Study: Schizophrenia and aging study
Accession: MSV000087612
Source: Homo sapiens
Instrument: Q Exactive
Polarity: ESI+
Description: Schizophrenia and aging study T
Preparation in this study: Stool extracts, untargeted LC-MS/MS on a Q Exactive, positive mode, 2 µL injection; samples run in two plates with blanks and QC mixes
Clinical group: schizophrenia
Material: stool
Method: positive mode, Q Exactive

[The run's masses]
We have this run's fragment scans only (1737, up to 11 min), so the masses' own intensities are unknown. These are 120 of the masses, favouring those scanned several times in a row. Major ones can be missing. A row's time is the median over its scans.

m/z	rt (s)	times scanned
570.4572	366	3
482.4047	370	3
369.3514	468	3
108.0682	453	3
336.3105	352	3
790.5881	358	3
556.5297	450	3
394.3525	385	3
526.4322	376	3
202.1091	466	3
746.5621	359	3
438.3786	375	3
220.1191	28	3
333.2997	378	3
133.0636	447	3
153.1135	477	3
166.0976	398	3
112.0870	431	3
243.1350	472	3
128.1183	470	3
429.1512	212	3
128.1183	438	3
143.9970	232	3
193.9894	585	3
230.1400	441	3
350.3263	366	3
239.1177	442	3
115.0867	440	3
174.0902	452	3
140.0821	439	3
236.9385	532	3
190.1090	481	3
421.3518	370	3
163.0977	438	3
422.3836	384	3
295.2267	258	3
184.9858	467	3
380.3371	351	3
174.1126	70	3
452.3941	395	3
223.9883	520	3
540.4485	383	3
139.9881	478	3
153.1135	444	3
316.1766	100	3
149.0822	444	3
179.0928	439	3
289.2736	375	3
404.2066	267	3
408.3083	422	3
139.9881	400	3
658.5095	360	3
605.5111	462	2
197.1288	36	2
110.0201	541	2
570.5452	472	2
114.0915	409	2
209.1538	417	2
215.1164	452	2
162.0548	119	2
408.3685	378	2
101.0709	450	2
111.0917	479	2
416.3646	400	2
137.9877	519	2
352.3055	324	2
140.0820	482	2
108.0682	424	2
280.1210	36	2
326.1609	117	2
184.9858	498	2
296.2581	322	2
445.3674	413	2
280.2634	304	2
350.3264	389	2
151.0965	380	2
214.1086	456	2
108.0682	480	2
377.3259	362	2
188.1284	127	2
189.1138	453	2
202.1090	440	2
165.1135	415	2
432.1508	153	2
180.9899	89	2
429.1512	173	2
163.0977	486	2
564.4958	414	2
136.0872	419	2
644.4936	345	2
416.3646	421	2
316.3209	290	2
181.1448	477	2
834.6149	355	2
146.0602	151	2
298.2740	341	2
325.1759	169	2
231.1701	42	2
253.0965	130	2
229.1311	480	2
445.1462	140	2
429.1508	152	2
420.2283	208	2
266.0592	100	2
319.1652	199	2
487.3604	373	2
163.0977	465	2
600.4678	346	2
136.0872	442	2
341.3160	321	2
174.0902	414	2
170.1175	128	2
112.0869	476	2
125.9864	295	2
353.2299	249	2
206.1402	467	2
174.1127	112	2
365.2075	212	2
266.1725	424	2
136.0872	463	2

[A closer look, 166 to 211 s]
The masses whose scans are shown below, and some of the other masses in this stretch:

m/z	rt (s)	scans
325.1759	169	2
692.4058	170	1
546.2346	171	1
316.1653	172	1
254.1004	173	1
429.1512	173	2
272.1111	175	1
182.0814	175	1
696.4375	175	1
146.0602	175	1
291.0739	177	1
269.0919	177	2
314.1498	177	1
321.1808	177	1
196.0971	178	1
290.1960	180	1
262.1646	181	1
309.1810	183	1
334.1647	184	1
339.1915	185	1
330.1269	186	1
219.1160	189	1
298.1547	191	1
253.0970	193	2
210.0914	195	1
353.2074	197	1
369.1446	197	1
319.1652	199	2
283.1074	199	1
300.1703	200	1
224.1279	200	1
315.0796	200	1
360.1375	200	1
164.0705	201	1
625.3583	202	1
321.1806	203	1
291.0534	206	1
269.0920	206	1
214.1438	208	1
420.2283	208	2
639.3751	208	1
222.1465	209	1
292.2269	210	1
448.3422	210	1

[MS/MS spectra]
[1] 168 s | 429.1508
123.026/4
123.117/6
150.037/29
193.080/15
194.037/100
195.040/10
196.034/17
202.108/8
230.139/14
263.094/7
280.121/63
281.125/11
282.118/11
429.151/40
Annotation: Tentatively CSc1ccccc1C(=N)N1CCN(CCc2cc3c(cc2Cl)NC(=O)C3)CC1 (C22H25ClN4OS, [M+H]+). (p = 0.63). Class: Indoles and derivatives.
Chance of each structure for C22H25ClN4OS [M+H]+:
- CSc1ccccc1C(=N)N1CCN(CCc2cc3c(cc2Cl)NC(=O)C3)CC1: 63%
- none of these: 37%
Assigned peaks:
- 429.151 C22H26ClN4OS+ (precursor)
- 280.121 C14H19ClN3O+
- 263.094 C14H16ClN2O+
- 196.034 C13H8S+•
- 194.037 C10H9ClNO+
- 193.080 C10H13N2S+
- 150.037 C8H8NS+
- 123.117 C9H15+
- 123.026 C7H7S+

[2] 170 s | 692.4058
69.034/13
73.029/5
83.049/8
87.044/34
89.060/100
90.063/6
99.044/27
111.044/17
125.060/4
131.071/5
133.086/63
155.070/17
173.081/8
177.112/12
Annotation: C30H62NO16+; most likely C30H58O16 as [M+NH4]+. No structure assigned. (p = 0.97).
Assigned peaks:
- 177.112 C8H17O4+
- 173.081 C8H13O4+
- 155.070 C8H11O3+
- 133.086 C6H13O3+
- 131.071 C6H11O3+
- 125.060 C7H9O2+
- 111.044 C6H7O2+
- 99.044 C5H7O2+
- 89.060 C4H9O2+
- 87.044 C4H7O2+
- 83.049 C5H7O+
- 73.029 C3H5O2+
- 69.034 C4H5O+

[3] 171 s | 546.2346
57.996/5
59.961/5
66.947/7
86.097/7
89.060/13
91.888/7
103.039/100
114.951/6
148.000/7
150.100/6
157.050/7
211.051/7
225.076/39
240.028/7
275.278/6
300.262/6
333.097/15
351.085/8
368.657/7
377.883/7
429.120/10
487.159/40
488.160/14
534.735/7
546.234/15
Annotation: Fragments with one fitting formula: 157.050 C7H9O4+, 103.039 C4H7O3+, 89.060 C4H9O2+, 86.097 C5H12N+.

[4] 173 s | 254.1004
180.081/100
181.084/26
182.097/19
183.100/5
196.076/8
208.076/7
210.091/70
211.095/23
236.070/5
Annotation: Tentatively Carbamazepine-10,11-epoxide, NC(=O)N1c2ccccc2C2OC2c2ccccc21 or a related isomer (C15H12N2O2, [M+H]+). What was isolated is the M+1 isotope of that ion. (p = 0.59)

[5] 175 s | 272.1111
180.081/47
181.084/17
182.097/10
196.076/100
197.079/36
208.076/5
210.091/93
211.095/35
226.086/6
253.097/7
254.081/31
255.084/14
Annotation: Likely 10,11-Dihydro-10,11-dihydroxycarbamazepine, NC(=O)N1c2ccccc2C(O)C(O)c2ccccc21 (C15H14N2O3, [M+H]+). What was isolated is the M+1 isotope of that ion. (p = 0.74)

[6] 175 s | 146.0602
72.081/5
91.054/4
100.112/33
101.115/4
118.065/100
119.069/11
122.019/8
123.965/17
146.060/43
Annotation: Ion formula C9H8NO+; adduct and structure open. (p = 1.00). Class: Indoles and derivatives.
Assigned peaks:
- 146.060 C9H8NO+ (precursor)
- 118.065 C8H8N+
- 91.054 C7H7+

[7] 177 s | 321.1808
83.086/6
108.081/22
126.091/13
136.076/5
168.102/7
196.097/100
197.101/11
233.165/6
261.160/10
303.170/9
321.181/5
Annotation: Tentative composition C17H25N2O4+. (p = 0.81).
Assigned peaks:
- 321.181 C17H25N2O4+ (precursor)
- 303.170 C17H23N2O3+
- 261.160 C15H21N2O2+
- 233.165 C14H21N2O+
- 196.097 C10H14NO3+
- 168.102 C9H14NO2+
- 136.076 C8H10NO+
- 126.091 C7H12NO+
- 108.081 C7H10N+
- 83.086 C6H11+

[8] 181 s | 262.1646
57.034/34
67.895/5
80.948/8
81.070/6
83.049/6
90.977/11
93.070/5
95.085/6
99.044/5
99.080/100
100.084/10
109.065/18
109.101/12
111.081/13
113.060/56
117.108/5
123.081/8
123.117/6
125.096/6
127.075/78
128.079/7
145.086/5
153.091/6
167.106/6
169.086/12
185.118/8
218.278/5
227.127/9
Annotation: C12H24NO5+; most likely C12H20O5 as [M+NH4]+. No structure assigned. (p = 0.93).
Assigned peaks:
- 227.127 C12H19O4+
- 185.118 C10H17O3+
- 169.086 C9H13O3+
- 167.106 C10H15O2+
- 153.091 C9H13O2+
- 145.086 C7H13O3+
- 127.075 C7H11O2+
- 125.096 C8H13O+
- 123.117 C9H15+
- 123.081 C8H11O+
- 113.060 C6H9O2+
- 111.081 C7H11O+
- 109.101 C8H13+
- 109.065 C7H9O+
- 99.080 C6H11O+
- 99.044 C5H7O2+
- 95.085 C7H11+
- 93.070 C7H9+
- 83.049 C5H7O+
- 81.070 C6H9+
- 57.034 C3H5O+

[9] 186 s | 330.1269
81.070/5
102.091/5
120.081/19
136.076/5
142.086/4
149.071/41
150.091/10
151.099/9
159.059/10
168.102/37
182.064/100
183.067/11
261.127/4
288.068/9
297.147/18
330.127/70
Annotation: Level 3: C17H19N3O2S | [M+H]+ | Ufiprazole or isomer | COc1ccc2nc(SCc3ncc(C)c(OC)c3C)[nH]c2c1.
Assigned peaks:
- 330.127 C17H20N3O2S+ (precursor)
- 297.147 C17H19N3O2+•
- 182.064 C9H12NOS+
- 168.102 C9H14NO2+
- 150.091 C9H12NO+
- 149.071 C8H9N2O+
- 136.076 C8H10NO+
- 120.081 C8H10N+

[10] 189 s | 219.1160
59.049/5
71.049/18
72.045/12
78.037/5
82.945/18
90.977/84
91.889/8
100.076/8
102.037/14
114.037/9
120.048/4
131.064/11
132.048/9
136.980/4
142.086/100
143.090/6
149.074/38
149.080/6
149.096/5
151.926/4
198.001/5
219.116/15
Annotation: C9H19N2O2S+; most likely C9H18N2O2S as [M+H]+. No structure assigned. (p = 0.90).
Chance of each structure for C9H18N2O2S [M+H]+:
- CC(C)C(=O)NCCC(=O)NCCS (in silico): 16%
- N-[3-oxo-3-(2-sulfanylethylamino)propyl]butanamide, CCCC(=O)NCCC(=O)NCCS: 8%
- none of these: 76%
Assigned peaks:
- 219.116 C9H19N2O2S+ (precursor)
- 149.074 C5H13N2OS+
- 142.086 C7H12NO2+
- 132.048 C5H10NOS+
- 131.064 C5H11N2S+
- 120.048 C4H10NOS+
- 114.037 C5H8NS+
- 102.037 C4H8NS+
- 100.076 C5H10NO+
- 78.037 C2H8NS+
- 72.045 C3H6NO+
- 71.049 C4H7O+
- 59.049 C3H7O+

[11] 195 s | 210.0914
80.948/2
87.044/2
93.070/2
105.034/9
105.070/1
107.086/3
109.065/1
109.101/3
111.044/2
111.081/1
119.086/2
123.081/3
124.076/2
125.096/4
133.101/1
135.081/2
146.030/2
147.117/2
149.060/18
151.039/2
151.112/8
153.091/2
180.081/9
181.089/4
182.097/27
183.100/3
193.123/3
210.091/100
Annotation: Ion formula C14H12NO+; adduct and structure open. This ion alone may not settle the call. (p = 0.90).
Assigned peaks:
- 210.091 C14H12NO+ (precursor)
- 182.097 C13H12N+
- 181.089 C13H11N+•
- 180.081 C13H10N+
- 105.070 C8H9+
- 105.034 C7H5O+

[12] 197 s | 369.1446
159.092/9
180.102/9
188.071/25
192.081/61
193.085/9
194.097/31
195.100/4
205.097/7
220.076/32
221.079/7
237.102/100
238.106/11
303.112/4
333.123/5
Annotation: C20H21N2O5+; most likely C20H20N2O5 as [M+H]+. No structure assigned. (p = 0.90).
Assigned peaks:
- 333.123 C20H17N2O3+
- 303.112 C19H15N2O2+
- 237.102 C15H13N2O+
- 220.076 C15H10NO+
- 205.097 C11H13N2O2+
- 194.097 C14H12N+
- 192.081 C14H10N+
- 188.071 C11H10NO2+
- 180.102 C10H14NO2+
- 159.092 C10H11N2+

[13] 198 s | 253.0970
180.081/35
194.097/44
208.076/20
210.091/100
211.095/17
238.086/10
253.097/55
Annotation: C15H12N2O2, [M+H]+: Carbamazepine-10,11-epoxide or an isomer (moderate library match). NC(=O)N1c2ccccc2C2OC2c2ccccc21 Ambiguous: 3-Hydroxycarbamazepine (NC(=O)N1c2ccccc2C=Cc2ccc(O)cc21) fits too.
Assigned peaks:
- 253.097 C15H13N2O2+ (precursor)
- 210.091 C14H12NO+
- 208.076 C14H10NO+
- 180.081 C13H10N+

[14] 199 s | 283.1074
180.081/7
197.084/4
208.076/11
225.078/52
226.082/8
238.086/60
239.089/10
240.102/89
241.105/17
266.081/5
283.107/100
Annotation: C16H15N2O3+; most likely C16H14N2O3 as [M+H]+. No structure assigned. (p = 0.88).
Chance of each structure for C16H14N2O3 [M+H]+:
- 3-hydroxy-2-methoxybenzo[b][1]benzazepine-11-carboxamide, COc1cc2c(cc1O)C=Cc1ccccc1N2C(N)=O: 27%
- 3-hydroxy-4-methoxybenzo[b][1]benzazepine-11-carboxamide, COc1c(O)ccc2c1C=Cc1ccccc1N2C(N)=O: 3%
- none of these: 70%
Assigned peaks:
- 283.107 C16H15N2O3+ (precursor)
- 266.081 C16H12NO3+
- 240.102 C15H14NO2+
- 238.086 C15H12NO2+
- 225.078 C14H11NO2+•
- 208.076 C14H10NO+
- 180.081 C13H10N+

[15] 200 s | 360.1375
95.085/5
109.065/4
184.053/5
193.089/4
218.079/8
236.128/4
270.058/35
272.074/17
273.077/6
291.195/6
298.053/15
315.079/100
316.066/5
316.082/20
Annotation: Neutral losses: C2H7N to 315.079. Formula candidates: C18H22N3O3S+ 0.51. The first would be C18H21N3O3S as [M+H]+. Under C18H22N3O3S+: peaks explained: 315.079 C16H15N2O3S+, 272.074 C15H14NO2S+, 270.058 C15H12NO2S+, 236.128 C13H18NO3+, 193.089 C8H17O3S+, 184.053 C7H10N3OS+, 109.065 C7H9O+, 95.085 C7H11+.

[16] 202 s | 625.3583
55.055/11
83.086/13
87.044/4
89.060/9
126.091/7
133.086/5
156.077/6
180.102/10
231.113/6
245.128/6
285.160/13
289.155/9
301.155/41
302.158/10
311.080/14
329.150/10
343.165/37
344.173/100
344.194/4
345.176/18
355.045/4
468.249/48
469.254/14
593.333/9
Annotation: C34H49N4O7+; most likely C34H48N4O7 as [M+H]+. No structure assigned. (p = 0.95).
Assigned peaks:
- 593.333 C33H45N4O6+
- 468.249 C26H34N3O5+
- 344.173 C19H24N2O4+•
- 343.165 C19H23N2O4+
- 329.150 C18H21N2O4+
- 301.155 C17H21N2O3+
- 289.155 C16H21N2O3+
- 285.160 C17H21N2O2+
- 245.128 C14H17N2O2+
- 231.113 C13H15N2O2+
- 180.102 C10H14NO2+
- 156.077 C6H10N3O2+
- 126.091 C7H12NO+
- 87.044 C4H7O2+
- 83.086 C6H11+
- 55.055 C4H7+

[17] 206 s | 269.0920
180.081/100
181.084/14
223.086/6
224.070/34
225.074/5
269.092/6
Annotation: C15H13N2O3+; most likely C15H12N2O3 as [M+H]+. No structure assigned. (p = 0.97).
Chance of each structure for C15H12N2O3 [M+H]+:
- NC(=O)N1c2ccccc2C(C(=O)O)c2ccccc21 (in silico): 8%
- 2,3-Dihydroxycarbamazepine, NC(=O)N1c2ccccc2C=Cc2cc(O)c(O)cc21: 6%
- 3,4-dihydroxybenzo[b][1]benzazepine-11-carboxamide, NC(=O)N1c2ccccc2C=Cc2c1ccc(O)c2O: 3%
- none of these: 83%
Assigned peaks:
- 269.092 C15H13N2O3+ (precursor)
- 224.070 C14H10NO2+
- 223.086 C14H11N2O+
- 180.081 C13H10N+

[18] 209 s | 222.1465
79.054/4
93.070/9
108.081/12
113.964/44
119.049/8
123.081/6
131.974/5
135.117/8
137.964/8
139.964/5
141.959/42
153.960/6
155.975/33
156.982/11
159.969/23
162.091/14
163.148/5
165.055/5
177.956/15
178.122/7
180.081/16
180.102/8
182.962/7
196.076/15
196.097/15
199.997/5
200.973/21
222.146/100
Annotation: Likely inorganic or metal-containing ion. This scan alone may not settle the call. (p = 0.78)

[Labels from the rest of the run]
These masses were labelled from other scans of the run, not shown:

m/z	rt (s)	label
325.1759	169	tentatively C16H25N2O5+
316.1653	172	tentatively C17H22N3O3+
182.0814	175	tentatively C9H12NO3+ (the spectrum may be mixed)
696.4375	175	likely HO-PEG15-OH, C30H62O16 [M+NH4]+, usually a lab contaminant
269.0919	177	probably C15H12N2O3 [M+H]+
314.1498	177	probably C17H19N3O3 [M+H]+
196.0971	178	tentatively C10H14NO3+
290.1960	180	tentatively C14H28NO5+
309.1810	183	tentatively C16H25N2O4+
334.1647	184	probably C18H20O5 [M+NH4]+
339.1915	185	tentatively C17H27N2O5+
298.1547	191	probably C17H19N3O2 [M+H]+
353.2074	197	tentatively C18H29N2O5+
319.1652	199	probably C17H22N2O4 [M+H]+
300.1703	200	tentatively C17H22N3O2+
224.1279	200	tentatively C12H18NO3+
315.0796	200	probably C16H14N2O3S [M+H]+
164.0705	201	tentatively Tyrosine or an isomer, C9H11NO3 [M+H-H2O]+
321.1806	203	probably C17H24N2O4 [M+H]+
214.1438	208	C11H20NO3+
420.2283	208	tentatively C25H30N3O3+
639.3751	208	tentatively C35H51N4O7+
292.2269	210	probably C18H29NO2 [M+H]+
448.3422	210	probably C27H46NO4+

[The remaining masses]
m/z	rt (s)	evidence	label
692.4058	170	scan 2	probably C30H58O16 [M+NH4]+, in a PEG-type series, so probably a contaminant
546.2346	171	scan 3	unassigned
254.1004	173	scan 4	perhaps an isotope peak of C15H13N2O2+
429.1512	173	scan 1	tentatively CSc1ccccc1C(=N)N1CCN(CCc2cc3c(cc2Cl)NC(=O)C3)CC1, C22H25ClN4OS [M+H]+
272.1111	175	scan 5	perhaps an isotope peak of C15H15N2O3+
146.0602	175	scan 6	C9H8NO+
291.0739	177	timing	probably [M+Na]+ of the molecule that gives 269.0919 (C15H12N2O3)
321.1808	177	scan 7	tentatively C17H25N2O4+
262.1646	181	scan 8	probably C12H20O5 [M+NH4]+
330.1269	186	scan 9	tentatively Ufiprazole or an isomer, C17H19N3O2S [M+H]+
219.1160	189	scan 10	probably C9H18N2O2S [M+H]+
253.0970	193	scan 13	tentatively Carbamazepine-10,11-epoxide or an isomer, C15H12N2O2 [M+H]+
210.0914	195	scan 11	probably C14H12NO+
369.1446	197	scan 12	probably C20H20N2O5 [M+H]+
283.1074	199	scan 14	probably C16H14N2O3 [M+H]+
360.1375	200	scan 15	unassigned
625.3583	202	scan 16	probably C34H48N4O7 [M+H]+
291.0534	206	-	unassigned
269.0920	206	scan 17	probably C15H12N2O3 [M+H]+
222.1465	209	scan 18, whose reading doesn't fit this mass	unassigned

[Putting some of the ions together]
- At 177 s, 2 masses probably come from one molecule, C15H12N2O3: 269.0919 [M+H]+ and 291.0739 [M+Na]+.